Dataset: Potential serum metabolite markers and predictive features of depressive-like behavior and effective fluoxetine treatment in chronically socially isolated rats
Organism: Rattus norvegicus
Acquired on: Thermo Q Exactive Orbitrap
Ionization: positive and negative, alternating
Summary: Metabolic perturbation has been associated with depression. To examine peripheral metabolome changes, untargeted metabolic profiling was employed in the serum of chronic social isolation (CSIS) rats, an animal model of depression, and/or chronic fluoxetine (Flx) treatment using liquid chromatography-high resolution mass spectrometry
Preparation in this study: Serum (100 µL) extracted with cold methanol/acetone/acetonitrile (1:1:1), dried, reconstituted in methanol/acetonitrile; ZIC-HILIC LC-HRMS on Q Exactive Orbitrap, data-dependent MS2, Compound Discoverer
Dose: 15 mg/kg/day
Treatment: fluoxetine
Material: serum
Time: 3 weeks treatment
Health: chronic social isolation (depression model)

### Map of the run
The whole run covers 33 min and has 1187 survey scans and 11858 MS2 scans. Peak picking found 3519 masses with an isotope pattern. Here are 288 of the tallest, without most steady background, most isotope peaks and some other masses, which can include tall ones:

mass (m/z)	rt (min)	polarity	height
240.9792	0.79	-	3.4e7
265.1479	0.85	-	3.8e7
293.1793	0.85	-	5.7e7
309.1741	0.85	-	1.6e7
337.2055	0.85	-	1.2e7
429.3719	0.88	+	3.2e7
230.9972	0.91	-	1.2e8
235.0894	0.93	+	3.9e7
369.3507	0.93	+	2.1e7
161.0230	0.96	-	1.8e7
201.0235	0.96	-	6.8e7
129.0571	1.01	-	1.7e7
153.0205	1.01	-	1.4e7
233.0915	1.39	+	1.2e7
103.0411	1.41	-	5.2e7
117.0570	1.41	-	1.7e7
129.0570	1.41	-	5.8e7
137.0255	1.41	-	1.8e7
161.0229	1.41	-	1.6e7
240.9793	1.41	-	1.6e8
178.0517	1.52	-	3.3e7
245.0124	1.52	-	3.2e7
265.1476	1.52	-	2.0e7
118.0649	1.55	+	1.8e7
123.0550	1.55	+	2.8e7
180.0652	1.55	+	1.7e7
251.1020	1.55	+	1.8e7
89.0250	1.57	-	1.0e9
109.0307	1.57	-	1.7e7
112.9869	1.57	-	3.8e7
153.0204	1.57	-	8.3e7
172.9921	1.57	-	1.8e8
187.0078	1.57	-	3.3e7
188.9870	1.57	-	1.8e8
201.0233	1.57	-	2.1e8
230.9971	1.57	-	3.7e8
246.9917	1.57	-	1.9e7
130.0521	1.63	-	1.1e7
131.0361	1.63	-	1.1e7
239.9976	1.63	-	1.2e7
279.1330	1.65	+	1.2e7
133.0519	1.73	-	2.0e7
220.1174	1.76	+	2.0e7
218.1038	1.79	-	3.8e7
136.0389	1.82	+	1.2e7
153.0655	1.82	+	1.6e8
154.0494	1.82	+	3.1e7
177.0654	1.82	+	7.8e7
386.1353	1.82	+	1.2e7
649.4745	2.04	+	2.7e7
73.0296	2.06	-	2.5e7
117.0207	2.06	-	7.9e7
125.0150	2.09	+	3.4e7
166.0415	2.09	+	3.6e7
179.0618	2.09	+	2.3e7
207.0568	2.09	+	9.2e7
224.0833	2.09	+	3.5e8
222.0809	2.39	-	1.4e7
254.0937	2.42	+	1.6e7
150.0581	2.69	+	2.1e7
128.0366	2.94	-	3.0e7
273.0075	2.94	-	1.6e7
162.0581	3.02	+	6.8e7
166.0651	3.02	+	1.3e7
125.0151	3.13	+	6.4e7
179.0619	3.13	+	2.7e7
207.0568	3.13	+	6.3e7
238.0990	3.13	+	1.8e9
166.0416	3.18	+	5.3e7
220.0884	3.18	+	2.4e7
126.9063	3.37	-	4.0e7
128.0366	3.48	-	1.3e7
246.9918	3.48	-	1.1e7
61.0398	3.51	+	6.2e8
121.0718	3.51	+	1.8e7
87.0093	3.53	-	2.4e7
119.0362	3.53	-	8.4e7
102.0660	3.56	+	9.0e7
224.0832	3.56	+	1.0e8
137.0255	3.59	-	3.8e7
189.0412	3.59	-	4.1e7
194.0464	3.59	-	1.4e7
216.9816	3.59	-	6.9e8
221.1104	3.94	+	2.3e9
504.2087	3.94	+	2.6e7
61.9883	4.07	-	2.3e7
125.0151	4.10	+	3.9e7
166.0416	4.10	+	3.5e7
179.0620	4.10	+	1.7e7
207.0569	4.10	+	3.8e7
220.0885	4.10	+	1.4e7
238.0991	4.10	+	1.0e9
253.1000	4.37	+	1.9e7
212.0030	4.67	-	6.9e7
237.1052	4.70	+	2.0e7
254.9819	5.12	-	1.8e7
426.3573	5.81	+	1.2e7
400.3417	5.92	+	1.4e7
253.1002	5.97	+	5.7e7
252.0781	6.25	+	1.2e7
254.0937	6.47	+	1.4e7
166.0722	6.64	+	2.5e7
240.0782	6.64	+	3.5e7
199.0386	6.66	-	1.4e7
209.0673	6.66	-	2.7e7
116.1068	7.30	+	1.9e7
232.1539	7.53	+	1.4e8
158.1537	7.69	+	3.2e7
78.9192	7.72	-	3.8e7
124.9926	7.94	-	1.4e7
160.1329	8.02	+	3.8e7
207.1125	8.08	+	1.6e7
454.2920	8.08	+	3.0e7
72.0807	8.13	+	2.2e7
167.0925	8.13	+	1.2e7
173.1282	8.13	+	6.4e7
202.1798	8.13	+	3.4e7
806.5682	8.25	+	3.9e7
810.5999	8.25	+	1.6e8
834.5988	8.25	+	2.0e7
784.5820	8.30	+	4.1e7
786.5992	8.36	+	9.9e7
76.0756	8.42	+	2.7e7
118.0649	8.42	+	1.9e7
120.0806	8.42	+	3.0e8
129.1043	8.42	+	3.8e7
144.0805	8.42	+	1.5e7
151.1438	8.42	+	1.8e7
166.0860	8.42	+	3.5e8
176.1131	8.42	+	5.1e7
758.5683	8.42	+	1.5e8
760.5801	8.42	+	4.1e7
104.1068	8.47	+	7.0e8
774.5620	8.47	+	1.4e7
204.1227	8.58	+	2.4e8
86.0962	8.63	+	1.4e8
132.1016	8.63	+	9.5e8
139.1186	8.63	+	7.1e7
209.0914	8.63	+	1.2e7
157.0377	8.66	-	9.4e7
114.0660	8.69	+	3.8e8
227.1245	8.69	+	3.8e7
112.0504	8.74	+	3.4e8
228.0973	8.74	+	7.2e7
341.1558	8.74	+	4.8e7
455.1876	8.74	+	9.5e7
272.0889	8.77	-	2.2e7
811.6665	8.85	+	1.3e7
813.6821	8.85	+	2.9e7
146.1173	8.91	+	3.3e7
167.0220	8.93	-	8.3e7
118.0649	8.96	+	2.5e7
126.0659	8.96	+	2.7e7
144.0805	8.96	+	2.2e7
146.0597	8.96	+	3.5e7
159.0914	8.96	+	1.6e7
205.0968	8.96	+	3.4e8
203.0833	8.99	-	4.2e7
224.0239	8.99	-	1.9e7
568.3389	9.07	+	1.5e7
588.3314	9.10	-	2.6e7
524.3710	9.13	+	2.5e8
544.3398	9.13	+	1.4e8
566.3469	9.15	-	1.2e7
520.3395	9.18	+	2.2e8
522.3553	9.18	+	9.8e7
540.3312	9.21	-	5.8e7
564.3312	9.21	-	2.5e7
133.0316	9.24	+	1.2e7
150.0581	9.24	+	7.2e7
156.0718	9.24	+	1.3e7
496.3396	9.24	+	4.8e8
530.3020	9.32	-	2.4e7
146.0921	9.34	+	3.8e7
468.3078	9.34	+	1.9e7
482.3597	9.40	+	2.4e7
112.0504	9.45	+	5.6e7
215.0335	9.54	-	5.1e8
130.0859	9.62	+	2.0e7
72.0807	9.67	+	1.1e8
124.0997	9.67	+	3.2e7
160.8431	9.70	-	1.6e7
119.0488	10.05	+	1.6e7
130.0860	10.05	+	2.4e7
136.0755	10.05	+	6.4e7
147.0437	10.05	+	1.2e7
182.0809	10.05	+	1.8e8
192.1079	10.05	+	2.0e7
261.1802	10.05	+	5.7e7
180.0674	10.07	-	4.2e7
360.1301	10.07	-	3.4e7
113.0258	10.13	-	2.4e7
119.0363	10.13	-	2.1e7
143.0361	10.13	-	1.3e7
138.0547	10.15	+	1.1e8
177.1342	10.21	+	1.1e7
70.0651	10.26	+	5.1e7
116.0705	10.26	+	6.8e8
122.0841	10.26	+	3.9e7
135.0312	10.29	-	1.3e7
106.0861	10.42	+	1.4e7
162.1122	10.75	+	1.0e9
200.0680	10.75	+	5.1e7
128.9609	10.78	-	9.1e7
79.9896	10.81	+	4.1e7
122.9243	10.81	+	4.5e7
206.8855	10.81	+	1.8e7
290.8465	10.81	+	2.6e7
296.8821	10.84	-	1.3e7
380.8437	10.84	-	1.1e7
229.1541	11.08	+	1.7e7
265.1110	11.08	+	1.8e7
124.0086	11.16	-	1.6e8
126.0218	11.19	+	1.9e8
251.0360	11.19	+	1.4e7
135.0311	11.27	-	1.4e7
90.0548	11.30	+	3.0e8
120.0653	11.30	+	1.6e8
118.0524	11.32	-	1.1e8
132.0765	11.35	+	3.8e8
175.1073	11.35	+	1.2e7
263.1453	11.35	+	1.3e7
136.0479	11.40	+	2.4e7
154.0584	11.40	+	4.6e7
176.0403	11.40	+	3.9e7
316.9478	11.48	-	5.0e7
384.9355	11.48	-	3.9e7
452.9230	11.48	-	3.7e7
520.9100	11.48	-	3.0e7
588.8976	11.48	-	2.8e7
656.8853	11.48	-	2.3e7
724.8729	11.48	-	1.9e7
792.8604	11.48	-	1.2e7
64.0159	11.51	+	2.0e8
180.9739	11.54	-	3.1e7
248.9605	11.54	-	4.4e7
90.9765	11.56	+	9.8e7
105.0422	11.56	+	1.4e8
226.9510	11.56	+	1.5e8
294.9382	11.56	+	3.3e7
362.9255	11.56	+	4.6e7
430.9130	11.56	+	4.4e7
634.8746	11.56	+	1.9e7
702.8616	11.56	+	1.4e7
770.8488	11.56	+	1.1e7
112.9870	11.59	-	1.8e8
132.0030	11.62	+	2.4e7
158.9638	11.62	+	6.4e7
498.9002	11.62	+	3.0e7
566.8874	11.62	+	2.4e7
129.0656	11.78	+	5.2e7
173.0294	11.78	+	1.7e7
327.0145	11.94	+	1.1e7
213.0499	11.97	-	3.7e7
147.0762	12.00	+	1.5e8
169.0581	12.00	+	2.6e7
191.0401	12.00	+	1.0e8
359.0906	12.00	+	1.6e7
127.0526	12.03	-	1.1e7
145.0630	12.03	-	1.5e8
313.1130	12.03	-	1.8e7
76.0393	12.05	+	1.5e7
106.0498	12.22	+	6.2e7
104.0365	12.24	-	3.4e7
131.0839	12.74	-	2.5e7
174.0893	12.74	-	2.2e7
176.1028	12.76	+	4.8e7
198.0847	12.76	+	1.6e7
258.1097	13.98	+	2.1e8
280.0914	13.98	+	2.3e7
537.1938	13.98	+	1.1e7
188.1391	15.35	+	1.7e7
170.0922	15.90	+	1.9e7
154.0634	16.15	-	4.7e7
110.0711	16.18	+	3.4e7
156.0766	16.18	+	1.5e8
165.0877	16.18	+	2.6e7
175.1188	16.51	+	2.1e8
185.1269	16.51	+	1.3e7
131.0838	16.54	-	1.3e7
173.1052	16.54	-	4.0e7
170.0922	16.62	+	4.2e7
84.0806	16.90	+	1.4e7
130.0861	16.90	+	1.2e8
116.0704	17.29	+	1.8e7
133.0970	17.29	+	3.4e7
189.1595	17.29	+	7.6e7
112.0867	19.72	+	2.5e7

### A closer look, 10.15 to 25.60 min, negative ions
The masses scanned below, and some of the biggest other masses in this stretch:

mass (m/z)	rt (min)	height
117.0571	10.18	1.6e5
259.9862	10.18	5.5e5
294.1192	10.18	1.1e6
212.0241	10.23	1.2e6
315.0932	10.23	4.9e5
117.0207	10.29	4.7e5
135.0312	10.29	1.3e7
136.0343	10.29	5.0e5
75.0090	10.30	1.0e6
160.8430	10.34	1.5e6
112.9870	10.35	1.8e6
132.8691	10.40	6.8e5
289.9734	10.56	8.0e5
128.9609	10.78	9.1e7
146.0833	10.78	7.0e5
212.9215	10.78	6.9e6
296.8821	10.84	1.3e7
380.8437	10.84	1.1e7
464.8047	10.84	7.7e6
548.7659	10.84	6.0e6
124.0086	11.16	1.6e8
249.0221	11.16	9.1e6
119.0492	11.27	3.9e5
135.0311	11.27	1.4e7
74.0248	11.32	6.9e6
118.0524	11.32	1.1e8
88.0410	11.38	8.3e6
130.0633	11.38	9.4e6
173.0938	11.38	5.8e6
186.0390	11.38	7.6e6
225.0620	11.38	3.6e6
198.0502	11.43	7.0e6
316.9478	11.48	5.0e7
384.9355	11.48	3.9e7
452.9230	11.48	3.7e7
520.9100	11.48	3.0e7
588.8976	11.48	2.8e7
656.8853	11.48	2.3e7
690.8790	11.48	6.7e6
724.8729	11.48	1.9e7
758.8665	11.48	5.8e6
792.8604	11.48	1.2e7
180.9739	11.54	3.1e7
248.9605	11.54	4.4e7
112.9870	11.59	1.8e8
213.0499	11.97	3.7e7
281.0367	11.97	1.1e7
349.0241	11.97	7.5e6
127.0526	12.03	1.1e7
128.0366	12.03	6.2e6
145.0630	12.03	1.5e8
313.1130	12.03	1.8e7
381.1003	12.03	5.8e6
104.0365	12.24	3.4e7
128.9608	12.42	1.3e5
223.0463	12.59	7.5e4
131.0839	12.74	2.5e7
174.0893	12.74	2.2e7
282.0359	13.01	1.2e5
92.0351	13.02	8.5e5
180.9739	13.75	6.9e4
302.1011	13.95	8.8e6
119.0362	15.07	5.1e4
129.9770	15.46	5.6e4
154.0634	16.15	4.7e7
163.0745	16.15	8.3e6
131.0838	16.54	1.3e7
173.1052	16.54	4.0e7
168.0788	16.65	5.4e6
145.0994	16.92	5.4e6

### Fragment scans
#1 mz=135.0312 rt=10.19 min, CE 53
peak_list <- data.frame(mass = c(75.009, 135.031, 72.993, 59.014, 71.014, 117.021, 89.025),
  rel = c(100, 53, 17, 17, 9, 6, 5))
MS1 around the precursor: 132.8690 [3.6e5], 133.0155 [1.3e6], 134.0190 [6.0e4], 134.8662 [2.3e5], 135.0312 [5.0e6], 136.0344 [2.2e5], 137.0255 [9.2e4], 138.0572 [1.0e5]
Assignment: No formula scored well. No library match.

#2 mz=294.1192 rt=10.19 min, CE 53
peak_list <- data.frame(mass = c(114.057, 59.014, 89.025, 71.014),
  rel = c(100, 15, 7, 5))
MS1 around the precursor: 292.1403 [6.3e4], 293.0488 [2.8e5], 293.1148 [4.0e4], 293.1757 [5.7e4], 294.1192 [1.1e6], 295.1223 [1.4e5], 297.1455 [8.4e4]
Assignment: Best ion formula, uncertain: C11H20NO8-. This scan alone may not settle the call.
Annotated peaks: 114.057: C5H8NO2- (loss of C6H12O6) | 89.025: C3H5O3- | 71.014: C3H3O2- | 59.014: C2H3O2-
Structure candidates for C9H17NO6 [M+CH3COO]-, most likely first: CCC(=O)NC1C(O)OC(CO)C(O)C1O 0.28 | not listed 0.72

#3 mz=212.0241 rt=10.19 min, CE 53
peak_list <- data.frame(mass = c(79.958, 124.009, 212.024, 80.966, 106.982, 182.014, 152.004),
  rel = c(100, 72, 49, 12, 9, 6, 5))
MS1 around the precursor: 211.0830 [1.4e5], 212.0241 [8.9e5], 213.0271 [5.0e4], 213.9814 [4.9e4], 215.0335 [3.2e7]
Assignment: Probably not a sample metabolite as such: calcium adduct ion, CaC7H10NO4-.

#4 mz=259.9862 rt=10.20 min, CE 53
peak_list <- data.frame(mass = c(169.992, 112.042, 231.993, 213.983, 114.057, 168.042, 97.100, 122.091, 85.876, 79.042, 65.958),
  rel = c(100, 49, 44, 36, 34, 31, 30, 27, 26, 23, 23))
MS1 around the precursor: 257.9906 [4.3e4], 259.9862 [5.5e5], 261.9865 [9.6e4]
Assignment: Precursor loses CO to 231.993, CH2O2 to 213.983. No formula scored well. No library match.

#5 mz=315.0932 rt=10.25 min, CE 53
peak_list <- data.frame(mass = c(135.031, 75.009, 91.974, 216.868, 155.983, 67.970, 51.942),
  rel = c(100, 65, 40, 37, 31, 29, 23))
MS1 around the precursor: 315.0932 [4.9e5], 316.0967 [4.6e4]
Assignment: Best ion formula, uncertain: C10H19O11-. Another ion of the same compound would help confirm this.
Annotated peaks: 135.031: C4H7O5- (loss of C6H12O6) | 75.009: C2H3O3-

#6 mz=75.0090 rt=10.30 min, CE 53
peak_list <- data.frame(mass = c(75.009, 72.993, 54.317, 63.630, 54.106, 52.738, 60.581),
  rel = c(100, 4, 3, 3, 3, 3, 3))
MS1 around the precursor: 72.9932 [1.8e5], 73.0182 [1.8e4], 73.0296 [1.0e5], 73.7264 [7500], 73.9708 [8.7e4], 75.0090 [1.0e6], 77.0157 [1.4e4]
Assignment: The ion is C2H3O3-. This scan alone may not settle the call.

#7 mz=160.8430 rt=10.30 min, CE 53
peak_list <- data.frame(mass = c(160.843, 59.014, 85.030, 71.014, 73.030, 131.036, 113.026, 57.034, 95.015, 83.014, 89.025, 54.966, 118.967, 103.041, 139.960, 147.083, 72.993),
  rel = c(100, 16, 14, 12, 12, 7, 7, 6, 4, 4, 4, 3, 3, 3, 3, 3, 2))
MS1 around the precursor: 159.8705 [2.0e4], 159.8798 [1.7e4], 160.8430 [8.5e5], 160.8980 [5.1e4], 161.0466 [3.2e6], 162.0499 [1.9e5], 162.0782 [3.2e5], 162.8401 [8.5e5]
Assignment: No formula scored well. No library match. The spectrum may be mixed.

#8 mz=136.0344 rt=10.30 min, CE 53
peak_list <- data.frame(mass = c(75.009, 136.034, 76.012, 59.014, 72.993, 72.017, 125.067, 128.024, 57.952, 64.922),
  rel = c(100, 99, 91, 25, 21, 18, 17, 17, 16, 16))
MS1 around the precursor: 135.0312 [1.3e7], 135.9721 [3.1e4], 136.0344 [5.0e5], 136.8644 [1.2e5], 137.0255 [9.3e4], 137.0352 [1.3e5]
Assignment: No formula scored well. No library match.

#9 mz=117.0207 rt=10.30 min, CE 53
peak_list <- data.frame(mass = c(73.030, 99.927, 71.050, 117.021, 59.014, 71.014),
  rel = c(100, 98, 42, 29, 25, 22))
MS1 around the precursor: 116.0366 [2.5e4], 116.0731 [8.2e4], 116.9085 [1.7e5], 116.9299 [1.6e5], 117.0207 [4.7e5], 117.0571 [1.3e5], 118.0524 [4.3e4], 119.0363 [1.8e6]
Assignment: No formula scored well. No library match.

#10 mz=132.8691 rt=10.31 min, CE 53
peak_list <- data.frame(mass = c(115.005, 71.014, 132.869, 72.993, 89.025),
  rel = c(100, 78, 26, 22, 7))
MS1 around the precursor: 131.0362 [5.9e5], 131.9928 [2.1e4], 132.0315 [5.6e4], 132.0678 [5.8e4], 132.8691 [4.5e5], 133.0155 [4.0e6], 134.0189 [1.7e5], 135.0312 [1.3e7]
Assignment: No formula scored well. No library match. The spectrum may be mixed.

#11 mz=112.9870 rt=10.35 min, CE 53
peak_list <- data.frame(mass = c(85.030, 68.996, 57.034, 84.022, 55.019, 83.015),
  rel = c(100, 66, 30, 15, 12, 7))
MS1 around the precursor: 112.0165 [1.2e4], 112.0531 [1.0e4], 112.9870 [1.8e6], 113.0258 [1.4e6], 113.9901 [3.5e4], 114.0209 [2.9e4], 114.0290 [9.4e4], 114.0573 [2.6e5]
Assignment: No formula scored well. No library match.

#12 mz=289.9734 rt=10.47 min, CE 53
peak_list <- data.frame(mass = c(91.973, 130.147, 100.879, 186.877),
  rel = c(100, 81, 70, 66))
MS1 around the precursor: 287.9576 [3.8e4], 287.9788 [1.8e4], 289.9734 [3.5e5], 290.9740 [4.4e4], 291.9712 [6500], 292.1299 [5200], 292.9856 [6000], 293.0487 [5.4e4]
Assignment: Reads as inorganic or metal-containing ion.

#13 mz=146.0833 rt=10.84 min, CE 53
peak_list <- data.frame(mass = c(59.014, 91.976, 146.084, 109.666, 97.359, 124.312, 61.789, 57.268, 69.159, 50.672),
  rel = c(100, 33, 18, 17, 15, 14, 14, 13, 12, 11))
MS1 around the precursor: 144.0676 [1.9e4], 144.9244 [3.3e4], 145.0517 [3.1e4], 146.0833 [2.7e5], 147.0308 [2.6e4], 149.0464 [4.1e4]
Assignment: Best ion formula, uncertain: C6H12NO3-. Much of the strong signal is not assigned to this ion.

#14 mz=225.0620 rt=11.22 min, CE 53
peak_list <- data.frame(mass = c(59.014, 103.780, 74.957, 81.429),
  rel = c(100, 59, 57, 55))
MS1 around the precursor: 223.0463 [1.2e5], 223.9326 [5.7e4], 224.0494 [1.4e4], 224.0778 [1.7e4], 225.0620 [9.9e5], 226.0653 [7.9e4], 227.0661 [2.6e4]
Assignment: Best ion formula, uncertain: C7H13O8-. Another ion of the same compound would help confirm this. Much of the strong signal is not assigned to this ion.

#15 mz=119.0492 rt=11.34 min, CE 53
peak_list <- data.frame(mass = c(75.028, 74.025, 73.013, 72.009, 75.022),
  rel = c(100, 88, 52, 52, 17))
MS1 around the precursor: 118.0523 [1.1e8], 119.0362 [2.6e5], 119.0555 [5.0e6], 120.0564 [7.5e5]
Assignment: No formula scored well. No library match. The spectrum may be mixed.

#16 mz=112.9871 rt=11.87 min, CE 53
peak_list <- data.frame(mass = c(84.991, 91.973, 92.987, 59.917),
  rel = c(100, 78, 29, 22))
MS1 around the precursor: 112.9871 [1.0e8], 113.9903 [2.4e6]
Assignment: Reads as inorganic or metal-containing ion.

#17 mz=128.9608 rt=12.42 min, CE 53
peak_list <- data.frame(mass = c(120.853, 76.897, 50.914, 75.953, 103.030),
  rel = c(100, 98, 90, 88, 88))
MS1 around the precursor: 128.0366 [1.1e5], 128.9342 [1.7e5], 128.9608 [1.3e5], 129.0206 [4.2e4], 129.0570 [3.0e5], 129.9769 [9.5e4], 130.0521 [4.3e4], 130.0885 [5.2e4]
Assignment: Reads as inorganic or metal-containing ion. The spectrum may be mixed.

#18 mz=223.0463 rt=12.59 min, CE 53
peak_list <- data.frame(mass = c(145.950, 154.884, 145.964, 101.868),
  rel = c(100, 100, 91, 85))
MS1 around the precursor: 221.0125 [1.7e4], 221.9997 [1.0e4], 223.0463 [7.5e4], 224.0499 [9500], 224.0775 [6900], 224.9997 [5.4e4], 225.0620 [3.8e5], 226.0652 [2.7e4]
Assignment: Reads as inorganic or metal-containing ion.

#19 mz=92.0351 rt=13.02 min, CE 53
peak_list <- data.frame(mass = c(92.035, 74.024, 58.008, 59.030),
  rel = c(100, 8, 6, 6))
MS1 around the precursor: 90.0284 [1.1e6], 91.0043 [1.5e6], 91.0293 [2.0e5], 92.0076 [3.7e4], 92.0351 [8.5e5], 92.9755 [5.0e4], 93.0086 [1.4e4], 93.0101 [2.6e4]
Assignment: Best ion formula, uncertain: C2H6NO3-.

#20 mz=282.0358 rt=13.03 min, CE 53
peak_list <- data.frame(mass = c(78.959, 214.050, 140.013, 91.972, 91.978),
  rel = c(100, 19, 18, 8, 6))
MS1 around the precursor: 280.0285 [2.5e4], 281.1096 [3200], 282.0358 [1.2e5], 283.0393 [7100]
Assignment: [M-H+HCOONa]- of C5H14NO6P; best candidate, uncertain: glycerol-3-phosphoethanolamine, NCCOP(=O)(O)OCC(O)CO. Another ion of the same compound would help confirm this.
Annotated peaks: 214.050: C5H13NO6P- (loss of CHNaO2) | 140.013: C2H7NO4P- (loss of C4H7NaO4) | 78.959: O3P-

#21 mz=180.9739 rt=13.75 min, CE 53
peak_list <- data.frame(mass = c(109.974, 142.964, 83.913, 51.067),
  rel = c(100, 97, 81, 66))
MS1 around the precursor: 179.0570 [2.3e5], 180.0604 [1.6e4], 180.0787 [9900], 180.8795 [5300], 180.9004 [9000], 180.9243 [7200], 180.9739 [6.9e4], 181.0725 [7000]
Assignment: Reads as inorganic or metal-containing ion.

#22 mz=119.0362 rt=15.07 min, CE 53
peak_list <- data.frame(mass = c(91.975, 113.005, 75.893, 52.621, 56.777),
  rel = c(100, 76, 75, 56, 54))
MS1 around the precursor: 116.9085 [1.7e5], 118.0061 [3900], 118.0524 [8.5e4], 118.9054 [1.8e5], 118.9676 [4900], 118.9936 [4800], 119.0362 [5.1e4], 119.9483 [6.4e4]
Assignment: Best ion formula, uncertain: C5H3N4-. Much of the strong signal is not assigned to this ion. The spectrum may be mixed.

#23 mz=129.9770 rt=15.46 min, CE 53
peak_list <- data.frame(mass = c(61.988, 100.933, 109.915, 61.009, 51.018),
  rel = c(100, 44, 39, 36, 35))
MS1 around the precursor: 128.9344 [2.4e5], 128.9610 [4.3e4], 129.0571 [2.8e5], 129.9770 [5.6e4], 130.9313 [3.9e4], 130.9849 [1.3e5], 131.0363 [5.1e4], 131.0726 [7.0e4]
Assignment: Reads as inorganic or metal-containing ion. The spectrum may be mixed.

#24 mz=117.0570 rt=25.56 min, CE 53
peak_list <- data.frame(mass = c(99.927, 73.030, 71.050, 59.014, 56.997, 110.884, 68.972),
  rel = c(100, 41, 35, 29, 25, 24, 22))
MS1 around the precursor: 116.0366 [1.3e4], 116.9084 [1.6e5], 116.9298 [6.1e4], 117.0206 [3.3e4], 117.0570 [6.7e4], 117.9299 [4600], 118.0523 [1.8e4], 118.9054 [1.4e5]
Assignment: No formula scored well. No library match. The spectrum may be mixed.

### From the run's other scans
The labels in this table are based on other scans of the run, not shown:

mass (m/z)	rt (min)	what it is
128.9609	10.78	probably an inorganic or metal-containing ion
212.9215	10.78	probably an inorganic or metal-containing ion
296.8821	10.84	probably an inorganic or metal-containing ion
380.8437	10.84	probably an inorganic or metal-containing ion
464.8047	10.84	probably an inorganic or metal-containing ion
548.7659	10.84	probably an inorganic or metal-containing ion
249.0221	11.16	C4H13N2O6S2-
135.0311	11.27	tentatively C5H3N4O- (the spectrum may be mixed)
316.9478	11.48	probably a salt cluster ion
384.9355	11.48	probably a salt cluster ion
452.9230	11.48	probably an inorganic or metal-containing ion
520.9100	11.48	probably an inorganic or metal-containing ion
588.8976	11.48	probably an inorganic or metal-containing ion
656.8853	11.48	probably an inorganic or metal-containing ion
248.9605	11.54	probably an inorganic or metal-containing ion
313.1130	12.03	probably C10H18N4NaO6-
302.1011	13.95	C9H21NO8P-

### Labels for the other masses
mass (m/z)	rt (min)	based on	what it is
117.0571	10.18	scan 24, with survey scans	probably an isotope peak of 114.0574
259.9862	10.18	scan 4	unlabelled
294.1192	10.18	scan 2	tentatively C11H20NO8-
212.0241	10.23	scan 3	probably a calcium adduct ion
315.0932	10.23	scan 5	tentatively C10H19O11-
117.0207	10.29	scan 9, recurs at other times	unlabelled (perhaps background, or a peak's tail)
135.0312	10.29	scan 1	unlabelled
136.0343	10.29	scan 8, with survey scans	probably an isotope peak of 135.0312
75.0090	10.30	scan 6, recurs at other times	probably C2H3O3- (perhaps background, or a peak's tail)
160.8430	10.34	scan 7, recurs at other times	unlabelled (perhaps background, or a peak's tail)
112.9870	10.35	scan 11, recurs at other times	unlabelled (perhaps background, or a peak's tail)
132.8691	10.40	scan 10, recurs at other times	unlabelled (perhaps background, or a peak's tail)
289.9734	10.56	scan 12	probably an inorganic or metal-containing ion
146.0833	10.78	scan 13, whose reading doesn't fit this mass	unlabelled
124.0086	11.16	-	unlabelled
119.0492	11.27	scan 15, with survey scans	probably an isotope peak of 118.0524
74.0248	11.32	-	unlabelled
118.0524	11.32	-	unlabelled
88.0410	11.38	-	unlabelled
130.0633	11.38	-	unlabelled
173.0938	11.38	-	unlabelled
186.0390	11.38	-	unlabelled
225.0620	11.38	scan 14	tentatively C7H13O8- (the spectrum may be mixed)
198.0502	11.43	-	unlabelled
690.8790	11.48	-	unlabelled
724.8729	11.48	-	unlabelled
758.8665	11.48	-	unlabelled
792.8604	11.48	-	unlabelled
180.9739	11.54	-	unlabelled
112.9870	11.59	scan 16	probably an inorganic or metal-containing ion
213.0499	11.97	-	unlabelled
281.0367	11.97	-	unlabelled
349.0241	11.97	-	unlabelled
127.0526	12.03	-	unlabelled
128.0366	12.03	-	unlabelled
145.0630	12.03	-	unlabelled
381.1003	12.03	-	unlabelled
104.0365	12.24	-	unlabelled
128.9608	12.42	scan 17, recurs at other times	probably an inorganic or metal-containing ion (perhaps background, or a peak's tail)
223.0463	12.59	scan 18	probably an inorganic or metal-containing ion
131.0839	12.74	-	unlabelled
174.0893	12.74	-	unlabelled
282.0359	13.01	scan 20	tentatively glycerol-3-phosphoethanolamine, C5H14NO6P [M-H+HCOONa]-
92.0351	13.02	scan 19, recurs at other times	tentatively C2H6NO3- (perhaps background, or a peak's tail)
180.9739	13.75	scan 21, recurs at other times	probably an inorganic or metal-containing ion (perhaps background, or a peak's tail)
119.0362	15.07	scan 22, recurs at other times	tentatively C5H3N4- (the spectrum may be mixed) (perhaps background, or a peak's tail)
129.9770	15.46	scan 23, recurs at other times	probably an inorganic or metal-containing ion (perhaps background, or a peak's tail)
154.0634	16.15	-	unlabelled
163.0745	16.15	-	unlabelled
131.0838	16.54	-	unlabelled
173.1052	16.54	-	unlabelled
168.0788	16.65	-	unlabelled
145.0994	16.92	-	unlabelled